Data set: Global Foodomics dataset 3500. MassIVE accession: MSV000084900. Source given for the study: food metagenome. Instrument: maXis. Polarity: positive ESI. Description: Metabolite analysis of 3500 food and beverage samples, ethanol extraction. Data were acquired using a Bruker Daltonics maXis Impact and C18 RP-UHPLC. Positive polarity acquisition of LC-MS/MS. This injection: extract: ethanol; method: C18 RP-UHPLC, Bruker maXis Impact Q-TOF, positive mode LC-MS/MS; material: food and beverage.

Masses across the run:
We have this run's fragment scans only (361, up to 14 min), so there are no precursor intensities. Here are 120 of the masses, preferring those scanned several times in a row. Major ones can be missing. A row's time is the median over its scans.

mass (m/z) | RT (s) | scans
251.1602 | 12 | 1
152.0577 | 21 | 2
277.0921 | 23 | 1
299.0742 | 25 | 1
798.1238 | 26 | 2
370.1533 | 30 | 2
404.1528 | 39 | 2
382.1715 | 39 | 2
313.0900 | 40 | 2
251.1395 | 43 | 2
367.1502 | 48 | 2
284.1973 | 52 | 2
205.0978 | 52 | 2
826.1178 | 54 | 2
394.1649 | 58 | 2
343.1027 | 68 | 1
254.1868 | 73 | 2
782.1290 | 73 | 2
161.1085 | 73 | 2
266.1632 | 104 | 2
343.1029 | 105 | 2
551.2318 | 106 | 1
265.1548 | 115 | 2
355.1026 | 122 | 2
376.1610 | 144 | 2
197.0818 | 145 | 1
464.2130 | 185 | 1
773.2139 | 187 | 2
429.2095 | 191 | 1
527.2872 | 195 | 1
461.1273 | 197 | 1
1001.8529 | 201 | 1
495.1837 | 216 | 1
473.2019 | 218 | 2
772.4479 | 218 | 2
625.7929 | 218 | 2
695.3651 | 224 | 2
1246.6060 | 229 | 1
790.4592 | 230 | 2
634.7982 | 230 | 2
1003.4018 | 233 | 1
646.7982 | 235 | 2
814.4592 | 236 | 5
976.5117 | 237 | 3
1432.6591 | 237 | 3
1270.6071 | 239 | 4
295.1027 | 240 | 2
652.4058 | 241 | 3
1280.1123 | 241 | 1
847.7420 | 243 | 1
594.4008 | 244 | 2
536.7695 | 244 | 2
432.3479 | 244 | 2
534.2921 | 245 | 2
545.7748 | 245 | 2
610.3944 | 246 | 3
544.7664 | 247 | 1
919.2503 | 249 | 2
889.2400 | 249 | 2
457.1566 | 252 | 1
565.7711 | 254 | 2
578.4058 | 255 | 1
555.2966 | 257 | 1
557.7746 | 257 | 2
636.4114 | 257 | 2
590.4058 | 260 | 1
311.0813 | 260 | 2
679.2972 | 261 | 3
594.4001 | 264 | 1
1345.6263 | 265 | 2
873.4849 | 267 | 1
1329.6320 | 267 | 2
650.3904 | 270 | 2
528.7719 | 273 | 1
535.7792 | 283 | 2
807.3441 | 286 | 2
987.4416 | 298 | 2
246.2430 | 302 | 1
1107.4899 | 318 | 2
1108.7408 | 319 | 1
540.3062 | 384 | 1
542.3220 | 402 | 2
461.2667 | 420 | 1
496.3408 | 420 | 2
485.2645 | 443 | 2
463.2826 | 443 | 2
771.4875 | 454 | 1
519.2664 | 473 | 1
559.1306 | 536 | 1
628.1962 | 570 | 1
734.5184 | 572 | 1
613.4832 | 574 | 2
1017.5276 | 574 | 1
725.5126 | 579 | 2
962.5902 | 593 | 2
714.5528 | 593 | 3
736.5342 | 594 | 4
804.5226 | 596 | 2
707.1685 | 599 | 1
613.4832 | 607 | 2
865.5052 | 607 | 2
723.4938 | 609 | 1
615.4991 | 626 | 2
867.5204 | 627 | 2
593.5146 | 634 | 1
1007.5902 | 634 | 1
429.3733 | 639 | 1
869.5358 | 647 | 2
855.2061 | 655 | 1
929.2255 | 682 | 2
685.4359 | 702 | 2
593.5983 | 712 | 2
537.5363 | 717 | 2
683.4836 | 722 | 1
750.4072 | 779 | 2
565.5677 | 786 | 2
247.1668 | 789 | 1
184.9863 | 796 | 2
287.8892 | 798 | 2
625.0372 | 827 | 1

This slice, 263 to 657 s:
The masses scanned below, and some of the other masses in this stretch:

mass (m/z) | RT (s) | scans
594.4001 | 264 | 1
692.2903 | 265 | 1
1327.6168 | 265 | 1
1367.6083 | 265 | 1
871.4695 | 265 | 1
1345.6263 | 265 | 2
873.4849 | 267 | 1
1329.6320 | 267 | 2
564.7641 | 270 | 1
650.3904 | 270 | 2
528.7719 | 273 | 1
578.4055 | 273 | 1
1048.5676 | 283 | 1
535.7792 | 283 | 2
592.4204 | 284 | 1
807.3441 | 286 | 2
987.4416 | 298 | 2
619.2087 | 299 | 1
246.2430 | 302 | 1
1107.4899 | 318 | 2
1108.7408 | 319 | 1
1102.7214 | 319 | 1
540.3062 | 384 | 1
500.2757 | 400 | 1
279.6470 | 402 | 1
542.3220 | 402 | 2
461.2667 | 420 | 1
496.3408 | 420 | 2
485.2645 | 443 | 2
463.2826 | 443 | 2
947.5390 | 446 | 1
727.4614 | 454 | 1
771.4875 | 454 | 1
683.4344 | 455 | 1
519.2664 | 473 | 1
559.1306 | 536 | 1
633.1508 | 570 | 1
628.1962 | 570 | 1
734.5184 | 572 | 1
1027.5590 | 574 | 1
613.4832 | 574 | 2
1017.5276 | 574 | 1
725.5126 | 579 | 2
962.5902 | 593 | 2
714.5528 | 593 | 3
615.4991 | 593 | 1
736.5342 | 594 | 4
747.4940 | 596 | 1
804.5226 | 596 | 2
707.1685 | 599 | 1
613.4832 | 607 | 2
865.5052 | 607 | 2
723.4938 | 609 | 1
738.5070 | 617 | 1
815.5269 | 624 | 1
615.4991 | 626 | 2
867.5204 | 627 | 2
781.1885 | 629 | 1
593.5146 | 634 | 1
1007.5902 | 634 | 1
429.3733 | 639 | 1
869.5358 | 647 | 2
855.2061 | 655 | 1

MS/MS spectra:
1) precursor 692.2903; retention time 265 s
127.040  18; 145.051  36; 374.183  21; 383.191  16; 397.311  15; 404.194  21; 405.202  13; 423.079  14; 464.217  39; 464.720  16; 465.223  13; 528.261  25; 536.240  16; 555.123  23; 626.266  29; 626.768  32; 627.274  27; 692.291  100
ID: Likely formula C33H43N5O10 ([M+Na]+, ion C33H43N5NaO10+). Class: Polypeptides. This ion alone may not settle the call.
Fragment ions: 127.040 C6H7O3+; 627.274 C31H39N4O10+ (C2H4NNa lost); 692.291 C33H43N5NaO10+ (precursor)

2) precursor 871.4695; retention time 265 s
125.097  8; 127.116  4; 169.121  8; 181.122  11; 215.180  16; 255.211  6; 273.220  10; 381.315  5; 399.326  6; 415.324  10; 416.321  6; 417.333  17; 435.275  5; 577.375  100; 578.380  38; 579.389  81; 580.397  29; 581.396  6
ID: Ion formula probably C44H71O17+.
Fragment ions: 125.097 C8H13O+; 181.122 C11H17O2+; 215.180 C16H23+; 255.211 C19H27+; 381.315 C27H41O+; 399.326 C27H43O2+; 415.324 C27H43O3+; 435.275 C25H39O6+; 577.375 C33H53O8+; 579.389 C33H55O8+

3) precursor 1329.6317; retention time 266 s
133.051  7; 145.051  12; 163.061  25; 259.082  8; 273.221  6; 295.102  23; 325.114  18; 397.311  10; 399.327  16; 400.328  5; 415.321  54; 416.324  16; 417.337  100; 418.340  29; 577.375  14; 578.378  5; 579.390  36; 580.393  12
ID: Ion formula probably C61H101O31+.
Fragment ions: 133.051 C5H9O4+; 145.051 C6H9O4+; 163.061 C6H11O5+; 259.082 C11H15O7+; 273.221 C19H29O+; 295.102 C11H19O9+; 325.114 C12H21O10+; 397.311 C27H41O2+; 399.327 C27H43O2+; 415.321 C27H43O3+; 417.337 C27H45O3+

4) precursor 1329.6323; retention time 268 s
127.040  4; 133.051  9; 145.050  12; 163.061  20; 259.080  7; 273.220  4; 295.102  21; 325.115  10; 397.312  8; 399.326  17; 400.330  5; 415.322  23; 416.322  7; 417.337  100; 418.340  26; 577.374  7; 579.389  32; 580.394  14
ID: Ion formula probably C61H101O31+.
Fragment ions: 127.040 C6H7O3+; 133.051 C5H9O4+; 145.050 C6H9O4+; 163.061 C6H11O5+; 295.102 C11H19O9+; 325.115 C12H21O10+; 397.312 C27H41O2+; 399.326 C27H43O2+; 415.322 C27H43O3+; 417.337 C27H45O3+

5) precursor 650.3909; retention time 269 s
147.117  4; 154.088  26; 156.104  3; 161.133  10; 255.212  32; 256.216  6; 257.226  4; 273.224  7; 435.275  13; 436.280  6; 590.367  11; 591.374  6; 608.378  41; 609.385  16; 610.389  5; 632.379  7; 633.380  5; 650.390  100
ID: Ion formula probably C35H56NO10+.
Fragment ions: 147.117 C11H15+; 154.088 C8H12NO2+; 161.133 C12H17+; 255.212 C19H27+; 257.226 C19H29+; 273.224 C19H29O+; 435.275 C25H39O6+; 608.378 C33H54NO9+ (C2H2O lost); 632.379 C35H54NO9+ (H2O lost); 650.390 C35H56NO10+ (precursor)

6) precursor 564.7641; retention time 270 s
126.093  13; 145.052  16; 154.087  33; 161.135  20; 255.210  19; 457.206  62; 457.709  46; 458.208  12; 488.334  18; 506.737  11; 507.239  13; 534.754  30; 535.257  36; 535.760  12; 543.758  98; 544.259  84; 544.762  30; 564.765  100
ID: Mass differences fit CH2O to 534.754. Low-mass fragments fit 126.093 C7H12NO+. No formula scored well. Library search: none.

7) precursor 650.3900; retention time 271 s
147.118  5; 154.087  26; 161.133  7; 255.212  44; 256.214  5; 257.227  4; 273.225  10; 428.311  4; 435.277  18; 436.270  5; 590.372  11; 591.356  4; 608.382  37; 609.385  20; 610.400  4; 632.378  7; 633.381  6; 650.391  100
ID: Ion formula probably C35H56NO10+.
Fragment ions: 147.118 C11H15+; 154.087 C8H12NO2+; 161.133 C12H17+; 255.212 C19H27+; 257.227 C19H29+; 273.225 C19H29O+; 435.277 C25H39O6+; 436.270 C24H38NO6+; 590.372 C33H52NO8+ (C2H4O2 lost); 591.356 C33H51O9+ (C2H5NO lost); 608.382 C33H54NO9+ (C2H2O lost); 632.378 C35H54NO9+ (H2O lost); 650.391 C35H56NO10+ (precursor)

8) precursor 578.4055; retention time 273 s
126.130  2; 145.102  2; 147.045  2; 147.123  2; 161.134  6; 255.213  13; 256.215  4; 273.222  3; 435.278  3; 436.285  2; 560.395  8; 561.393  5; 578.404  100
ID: Likely CC1CCC2(NC1)OC1CC3C4CCC5CC(OC6OC(CO)C(O)C(O)C6O)CCC5(C)C4CCC3(C)C1C2C or a close isomer (C33H55NO7, [M+H]+). Class: Steroids and steroid derivatives.
Fragment ions: 145.102 C11H13+; 147.045 C9H7O2+; 161.134 C12H17+; 255.213 C19H27+; 273.222 C19H29O+; 435.278 C25H39O6+; 560.395 C33H54NO6+ (H2O lost); 578.404 C33H56NO7+ (precursor)

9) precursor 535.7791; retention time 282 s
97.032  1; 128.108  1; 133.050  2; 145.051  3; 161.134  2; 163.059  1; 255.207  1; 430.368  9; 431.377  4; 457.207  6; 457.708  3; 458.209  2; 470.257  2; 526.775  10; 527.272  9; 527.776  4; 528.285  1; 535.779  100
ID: Low-mass fragments fit 161.134 C12H17+. No formula scored well. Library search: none.

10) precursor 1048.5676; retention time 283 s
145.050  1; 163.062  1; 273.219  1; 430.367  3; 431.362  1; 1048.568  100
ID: Ion formula probably C51H86NO21+. Class: Steroids and steroid derivatives.
Fragment ions: 145.050 C6H9O4+; 163.062 C6H11O5+; 1048.568 C51H86NO21+ (precursor)

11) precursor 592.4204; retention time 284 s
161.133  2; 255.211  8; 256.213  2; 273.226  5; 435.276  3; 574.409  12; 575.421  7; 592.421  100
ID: Ion formula probably C34H58NO7+. Class: Steroids and steroid derivatives.
Fragment ions: 161.133 C12H17+; 255.211 C19H27+; 435.276 C25H39O6+; 574.409 C34H56NO6+ (H2O lost); 592.421 C34H58NO7+ (precursor)
Ranked candidates for C34H57NO7 [M+H]+: CC1CCC2(OC3CC4C5CCC6CC(OC7OC(CO)C(O)C(O)C7O)CCC6(C)C5CCC4(C)C3C2C)N(C)C1 (in silico) 12%; other 88%

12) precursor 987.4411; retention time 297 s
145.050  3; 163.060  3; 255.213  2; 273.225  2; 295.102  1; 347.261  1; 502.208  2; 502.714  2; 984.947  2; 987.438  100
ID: Likely formula C45H72O22 ([M+Na]+, ion C45H72NaO22+). This ion alone may not settle the call.
Fragment ions: 145.050 C6H9O4+; 163.060 C6H11O5+; 255.213 C19H27+; 347.261 C22H35O3+; 987.438 C45H72NaO22+ (precursor)

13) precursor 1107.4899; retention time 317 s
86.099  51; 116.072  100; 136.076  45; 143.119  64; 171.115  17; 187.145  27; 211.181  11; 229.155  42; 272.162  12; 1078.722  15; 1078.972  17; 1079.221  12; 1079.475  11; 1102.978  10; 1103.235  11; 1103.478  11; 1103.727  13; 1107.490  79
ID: Low-mass fragments fit 116.072 C5H10NO2+. No formula scored well. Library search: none.

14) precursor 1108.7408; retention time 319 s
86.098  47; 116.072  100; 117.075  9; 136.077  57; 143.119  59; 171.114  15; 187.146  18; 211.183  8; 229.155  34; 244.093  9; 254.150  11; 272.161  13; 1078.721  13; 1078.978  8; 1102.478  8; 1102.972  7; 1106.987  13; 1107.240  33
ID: Low-mass fragments fit 116.072 C5H10NO2+. No formula scored well. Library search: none.

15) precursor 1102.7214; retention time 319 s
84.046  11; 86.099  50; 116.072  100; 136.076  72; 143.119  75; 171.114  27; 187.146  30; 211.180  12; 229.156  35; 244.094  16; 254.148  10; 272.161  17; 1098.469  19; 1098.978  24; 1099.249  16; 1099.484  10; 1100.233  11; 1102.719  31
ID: Low-mass fragments fit 116.072 C5H10NO2+. No formula scored well. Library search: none.

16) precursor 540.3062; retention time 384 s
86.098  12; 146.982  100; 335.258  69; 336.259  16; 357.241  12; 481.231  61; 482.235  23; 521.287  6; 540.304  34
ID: A weak lead: LPC 18:3, C26H48NO7P, [M+Na]+.
Fragment ions: 146.982 C2H5NaO4P+; 540.304 C26H48NNaO7P+ (precursor)

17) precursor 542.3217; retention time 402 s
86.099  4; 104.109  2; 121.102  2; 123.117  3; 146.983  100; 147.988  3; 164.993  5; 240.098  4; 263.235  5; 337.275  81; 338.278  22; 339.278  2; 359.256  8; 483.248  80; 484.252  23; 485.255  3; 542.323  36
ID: Likely formula C26H50NO7P ([M+Na]+, ion C26H50NNaO7P+). Class: Glycerophospholipids.
Fragment ions: 146.983 C2H5NaO4P+; 164.993 C2H7NaO5P+; 263.235 C16H32NaO+; 359.256 C21H36NaO3+; 483.248 C23H41NaO7P+ (C3H9N lost); 542.323 C26H50NNaO7P+ (precursor)

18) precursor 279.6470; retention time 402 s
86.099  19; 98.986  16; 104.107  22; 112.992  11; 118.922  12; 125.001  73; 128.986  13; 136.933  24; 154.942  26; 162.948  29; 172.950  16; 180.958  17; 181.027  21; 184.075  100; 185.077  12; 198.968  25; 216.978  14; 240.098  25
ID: Reads as inorganic or metal-containing ion. This scan alone may not settle the call.

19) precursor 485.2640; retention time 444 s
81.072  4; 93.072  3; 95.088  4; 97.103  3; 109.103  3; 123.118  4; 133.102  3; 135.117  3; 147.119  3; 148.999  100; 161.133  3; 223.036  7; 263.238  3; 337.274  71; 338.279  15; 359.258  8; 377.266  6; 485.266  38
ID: [M+Na]+ of C23H43O7P; a weak lead is CCCCCC=CCC=CCCCCCCCC(=O)OCC(O)COP(=O)(O)OCC or something close to it. Class: Glycerophospholipids.
Fragment ions: 123.118 C9H15+; 148.999 C2H7NaO4P+; 359.258 C21H36NaO3+; 377.266 C21H38NaO4+; 485.266 C23H43NaO7P+ (precursor)
Ranked candidates for C23H43O7P [M+Na]+: CCCCCC=CCC=CCCCCCCCC(=O)OCC(O)COP(=O)(O)OCC 35%; CCCCCC=CCC=CCCCCCCCC(=O)OCC(O)COP(=O)(OC)OC (in silico) 7%; other 58%

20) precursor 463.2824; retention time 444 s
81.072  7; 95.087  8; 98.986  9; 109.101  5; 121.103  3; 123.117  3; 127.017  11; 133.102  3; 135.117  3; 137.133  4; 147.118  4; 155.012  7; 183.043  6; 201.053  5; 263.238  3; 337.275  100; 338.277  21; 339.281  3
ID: Elutes with scan 19, and together they fit one molecule, C23H43O7P, as [M+Na]+ there and [M+H]+ here. [M+H]+ of C23H43O7P; a weak lead is CCCCCC=CCC=CCCCCCCCC(=O)OCC(O)COP(=O)(O)OCC or something close to it. Class: Glycerophospholipids.
Fragment ions: 95.087 C7H11+; 98.986 H4O4P+; 109.101 C8H13+; 127.017 C2H8O4P+; 147.118 C11H15+; 155.012 C3H8O5P+; 183.043 C5H12O5P+; 201.053 C5H14O6P+; 337.275 C21H37O3+
Ranked candidates for C23H43O7P [M+H]+: CCCCCC=CCC=CCCCCCCCC(=O)OCC(O)COP(=O)(O)OCC 41%; CCCCCC=CCC=CCCCCCCCC(=O)OC(CO)COP(=O)(O)OCC (in silico) 5%; other 54%

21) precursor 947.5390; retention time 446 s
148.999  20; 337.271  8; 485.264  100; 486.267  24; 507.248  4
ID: Appears at about the same time as scan 19, and the two masses fit one molecule, C23H43O7P, as [M+Na]+ there and [2M+Na]+ here. The ion is then C46H86NaO14P2+.
Fragment ions: 148.999 C2H7NaO4P+; 337.271 C19H38NaO3+

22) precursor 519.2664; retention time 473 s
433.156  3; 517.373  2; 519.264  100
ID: Likely formula C34H34N2O3 ([M+H]+, ion C34H35N2O3+). Class: Benzopyrans. This scan alone may not settle the call.
Fragment ions: 433.156 C28H21N2O3+ (C6H14 lost); 519.264 C34H35N2O3+ (precursor)
Ranked candidates for C34H34N2O3 [M+H]+: CCN(CCC(C)C)c1ccc2c(c1)Oc1cc(C)c(Nc3ccccc3)cc1C21OC(=O)c2ccccc21 33%; CCCCCN(CC)c1ccc2c(c1)Oc1cc(C)c(Nc3ccccc3)cc1C21OC(=O)c2ccccc21 11%; CCC(C)CN(CC)c1ccc2c(c1)Oc1cc(C)c(Nc3ccccc3)cc1C21OC(=O)c2ccccc21 6%; other 50%

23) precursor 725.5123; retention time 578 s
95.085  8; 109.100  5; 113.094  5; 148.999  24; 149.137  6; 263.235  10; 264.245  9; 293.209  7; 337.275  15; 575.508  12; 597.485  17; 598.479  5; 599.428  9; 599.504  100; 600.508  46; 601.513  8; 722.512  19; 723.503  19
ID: Likely formula C41H73O8P ([M+H]+, ion C41H74O8P+).
Fragment ions: 95.085 C7H11+; 337.275 C21H37O3+; 575.508 C37H67O4+; 599.504 C39H67O4+

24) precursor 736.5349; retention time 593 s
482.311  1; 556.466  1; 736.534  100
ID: Ion formula probably C40H75NNaO9+. Class: Sphingolipids. This scan alone may not settle the call.

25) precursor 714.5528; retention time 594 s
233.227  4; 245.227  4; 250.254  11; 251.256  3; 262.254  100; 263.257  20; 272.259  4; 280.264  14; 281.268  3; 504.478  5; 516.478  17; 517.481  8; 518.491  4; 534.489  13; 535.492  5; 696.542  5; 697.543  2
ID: A weak lead: HexCer 34:2;O3, C40H75NO9, [M+H]+.
Fragment ions: 233.227 C17H29+; 245.227 C18H29+; 250.254 C17H32N+; 262.254 C18H32N+; 272.259 C16H34NO2+; 280.264 C18H34NO+; 504.478 C33H62NO2+; 516.478 C34H62NO2+; 534.489 C34H64NO3+; 696.542 C40H74NO8+ (H2O lost)

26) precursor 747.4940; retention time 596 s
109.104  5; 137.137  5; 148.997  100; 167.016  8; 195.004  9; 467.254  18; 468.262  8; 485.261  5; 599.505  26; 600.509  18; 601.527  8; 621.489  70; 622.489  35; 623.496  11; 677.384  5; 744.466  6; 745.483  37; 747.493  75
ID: [M+Na]+ of C41H73O8P; a weak lead is CCCCCC=CCC=CCCCCCCCC(=O)OCC(COP(=O)(O)OCC)OC(=O)CCCCCCCC=CCC=CCCCCC or something close to it. Class: Glycerophospholipids.
Fragment ions: 148.997 C2H7NaO4P+; 195.004 C3H9NaO6P+; 467.254 C23H41NaO6P+; 601.527 C39H69O4+; 747.493 C41H73NaO8P+ (precursor)

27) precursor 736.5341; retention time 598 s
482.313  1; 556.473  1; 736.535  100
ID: Appears at about the same time as scan 25, and together they fit one molecule, C40H75NO9, as [M+H]+ there and [M+Na]+ here. Going by this scan only: Ion formula probably C42H75NO7P+. This scan alone may not settle the call.

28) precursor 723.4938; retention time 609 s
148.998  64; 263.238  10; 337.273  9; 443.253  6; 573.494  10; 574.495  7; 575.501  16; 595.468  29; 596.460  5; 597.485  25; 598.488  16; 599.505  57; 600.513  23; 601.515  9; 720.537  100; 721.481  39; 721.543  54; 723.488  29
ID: The ion is C39H73NaO8P+. Class: Glycerophospholipids.
Fragment ions: 148.998 C2H7NaO4P+; 337.273 C19H38NaO3+; 443.253 C21H41NaO6P+; 573.494 C37H65O4+; 599.505 C37H68NaO4+

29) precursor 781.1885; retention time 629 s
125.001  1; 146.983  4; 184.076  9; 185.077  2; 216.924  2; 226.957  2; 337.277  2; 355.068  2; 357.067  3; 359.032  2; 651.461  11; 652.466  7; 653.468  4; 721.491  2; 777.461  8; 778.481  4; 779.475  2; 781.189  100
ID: Reads as siloxane background ion. This scan alone may not settle the call.

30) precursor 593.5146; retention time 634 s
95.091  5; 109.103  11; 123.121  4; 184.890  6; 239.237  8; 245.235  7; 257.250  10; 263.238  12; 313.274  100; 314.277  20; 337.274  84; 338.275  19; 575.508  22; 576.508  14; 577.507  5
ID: Ion formula probably C37H69O5+.
Fragment ions: 109.103 C8H13+; 239.237 C16H31O+; 257.250 C16H33O2+; 263.238 C18H31O+; 313.274 C19H37O3+; 337.274 C21H37O3+; 575.508 C37H67O4+ (H2O lost)

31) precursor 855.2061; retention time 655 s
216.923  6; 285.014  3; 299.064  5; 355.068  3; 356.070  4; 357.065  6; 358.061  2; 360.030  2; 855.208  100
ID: Reads as siloxane background ion.

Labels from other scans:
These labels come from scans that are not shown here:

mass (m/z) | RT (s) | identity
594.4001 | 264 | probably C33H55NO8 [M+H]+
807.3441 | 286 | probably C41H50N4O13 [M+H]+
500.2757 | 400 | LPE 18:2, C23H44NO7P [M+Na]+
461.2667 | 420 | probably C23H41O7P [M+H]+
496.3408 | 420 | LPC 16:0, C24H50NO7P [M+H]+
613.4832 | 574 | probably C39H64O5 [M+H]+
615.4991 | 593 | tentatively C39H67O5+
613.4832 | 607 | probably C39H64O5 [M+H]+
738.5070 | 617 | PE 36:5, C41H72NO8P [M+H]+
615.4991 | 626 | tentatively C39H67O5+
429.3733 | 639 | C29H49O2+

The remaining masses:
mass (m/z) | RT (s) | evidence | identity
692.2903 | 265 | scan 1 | probably C33H43N5O10 [M+Na]+
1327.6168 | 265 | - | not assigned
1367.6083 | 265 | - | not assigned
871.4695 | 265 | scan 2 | tentatively C44H71O17+
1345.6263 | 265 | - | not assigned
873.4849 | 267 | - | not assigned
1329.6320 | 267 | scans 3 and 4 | tentatively C61H101O31+
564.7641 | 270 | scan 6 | not assigned
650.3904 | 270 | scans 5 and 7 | tentatively C35H56NO10+
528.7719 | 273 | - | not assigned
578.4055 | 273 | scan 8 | likely CC1CCC2(NC1)OC1CC3C4CCC5CC(OC6OC(CO)C(O)C(O)C6O)CCC5(C)C4CCC3(C)C1C2C or an isomer, C33H55NO7 [M+H]+
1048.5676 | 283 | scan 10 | tentatively C51H86NO21+
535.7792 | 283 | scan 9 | not assigned
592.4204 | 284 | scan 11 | tentatively C34H58NO7+
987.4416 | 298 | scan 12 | probably C45H72O22 [M+Na]+
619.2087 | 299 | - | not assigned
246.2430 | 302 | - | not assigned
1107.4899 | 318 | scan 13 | not assigned
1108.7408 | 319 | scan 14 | not assigned
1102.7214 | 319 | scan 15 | not assigned
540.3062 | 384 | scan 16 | tentatively LPC 18:3, C26H48NO7P [M+Na]+
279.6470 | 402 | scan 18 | probably an inorganic or metal-containing ion
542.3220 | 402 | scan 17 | probably C26H50NO7P [M+Na]+
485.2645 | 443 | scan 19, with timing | probably [M+Na]+ of the molecule that gives 463.2826 (tentatively CCCCCC=CCC=CCCCCCCCC(=O)OCC(O)COP(=O)(O)OCC or an isomer)
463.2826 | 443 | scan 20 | tentatively CCCCCC=CCC=CCCCCCCCC(=O)OCC(O)COP(=O)(O)OCC or an isomer, C23H43O7P [M+H]+
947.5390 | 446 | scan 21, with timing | probably [2M+Na]+ of the molecule that gives 463.2826 (tentatively CCCCCC=CCC=CCCCCCCCC(=O)OCC(O)COP(=O)(O)OCC or an isomer)
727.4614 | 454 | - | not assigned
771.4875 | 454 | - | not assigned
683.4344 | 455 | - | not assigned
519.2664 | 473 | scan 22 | probably C34H34N2O3 [M+H]+
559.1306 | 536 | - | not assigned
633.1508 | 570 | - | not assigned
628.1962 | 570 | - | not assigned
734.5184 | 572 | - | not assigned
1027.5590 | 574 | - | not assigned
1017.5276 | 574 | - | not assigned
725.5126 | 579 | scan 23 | probably C41H73O8P [M+H]+
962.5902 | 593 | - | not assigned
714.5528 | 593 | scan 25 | tentatively HexCer 34:2;O3, C40H75NO9 [M+H]+
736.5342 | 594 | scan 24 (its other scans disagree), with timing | probably [M+Na]+ of the molecule that gives 714.5528 (tentatively HexCer 34:2;O3)
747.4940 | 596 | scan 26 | tentatively CCCCCC=CCC=CCCCCCCCC(=O)OCC(COP(=O)(O)OCC)OC(=O)CCCCCCCC=CCC=CCCCCC or an isomer, C41H73O8P [M+Na]+
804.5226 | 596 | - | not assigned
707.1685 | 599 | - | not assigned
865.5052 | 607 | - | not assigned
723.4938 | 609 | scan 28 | C39H73NaO8P+
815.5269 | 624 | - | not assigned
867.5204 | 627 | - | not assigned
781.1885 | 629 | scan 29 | probably a siloxane background ion
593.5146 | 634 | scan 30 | tentatively C37H69O5+
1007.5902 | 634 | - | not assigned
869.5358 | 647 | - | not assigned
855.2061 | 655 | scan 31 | probably a siloxane background ion

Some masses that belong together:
- At 443 s, 3 masses probably come from one molecule, tentatively CCCCCC=CCC=CCCCCCCCC(=O)OCC(O)COP(=O)(O)OCC or an isomer (C23H43O7P): 463.2826 [M+H]+, 485.2645 [M+Na]+ and 947.5390 [2M+Na]+.
- At 593 s, 2 masses probably come from one molecule, tentatively HexCer 34:2;O3 (C40H75NO9): 714.5528 [M+H]+ and 736.5342 [M+Na]+.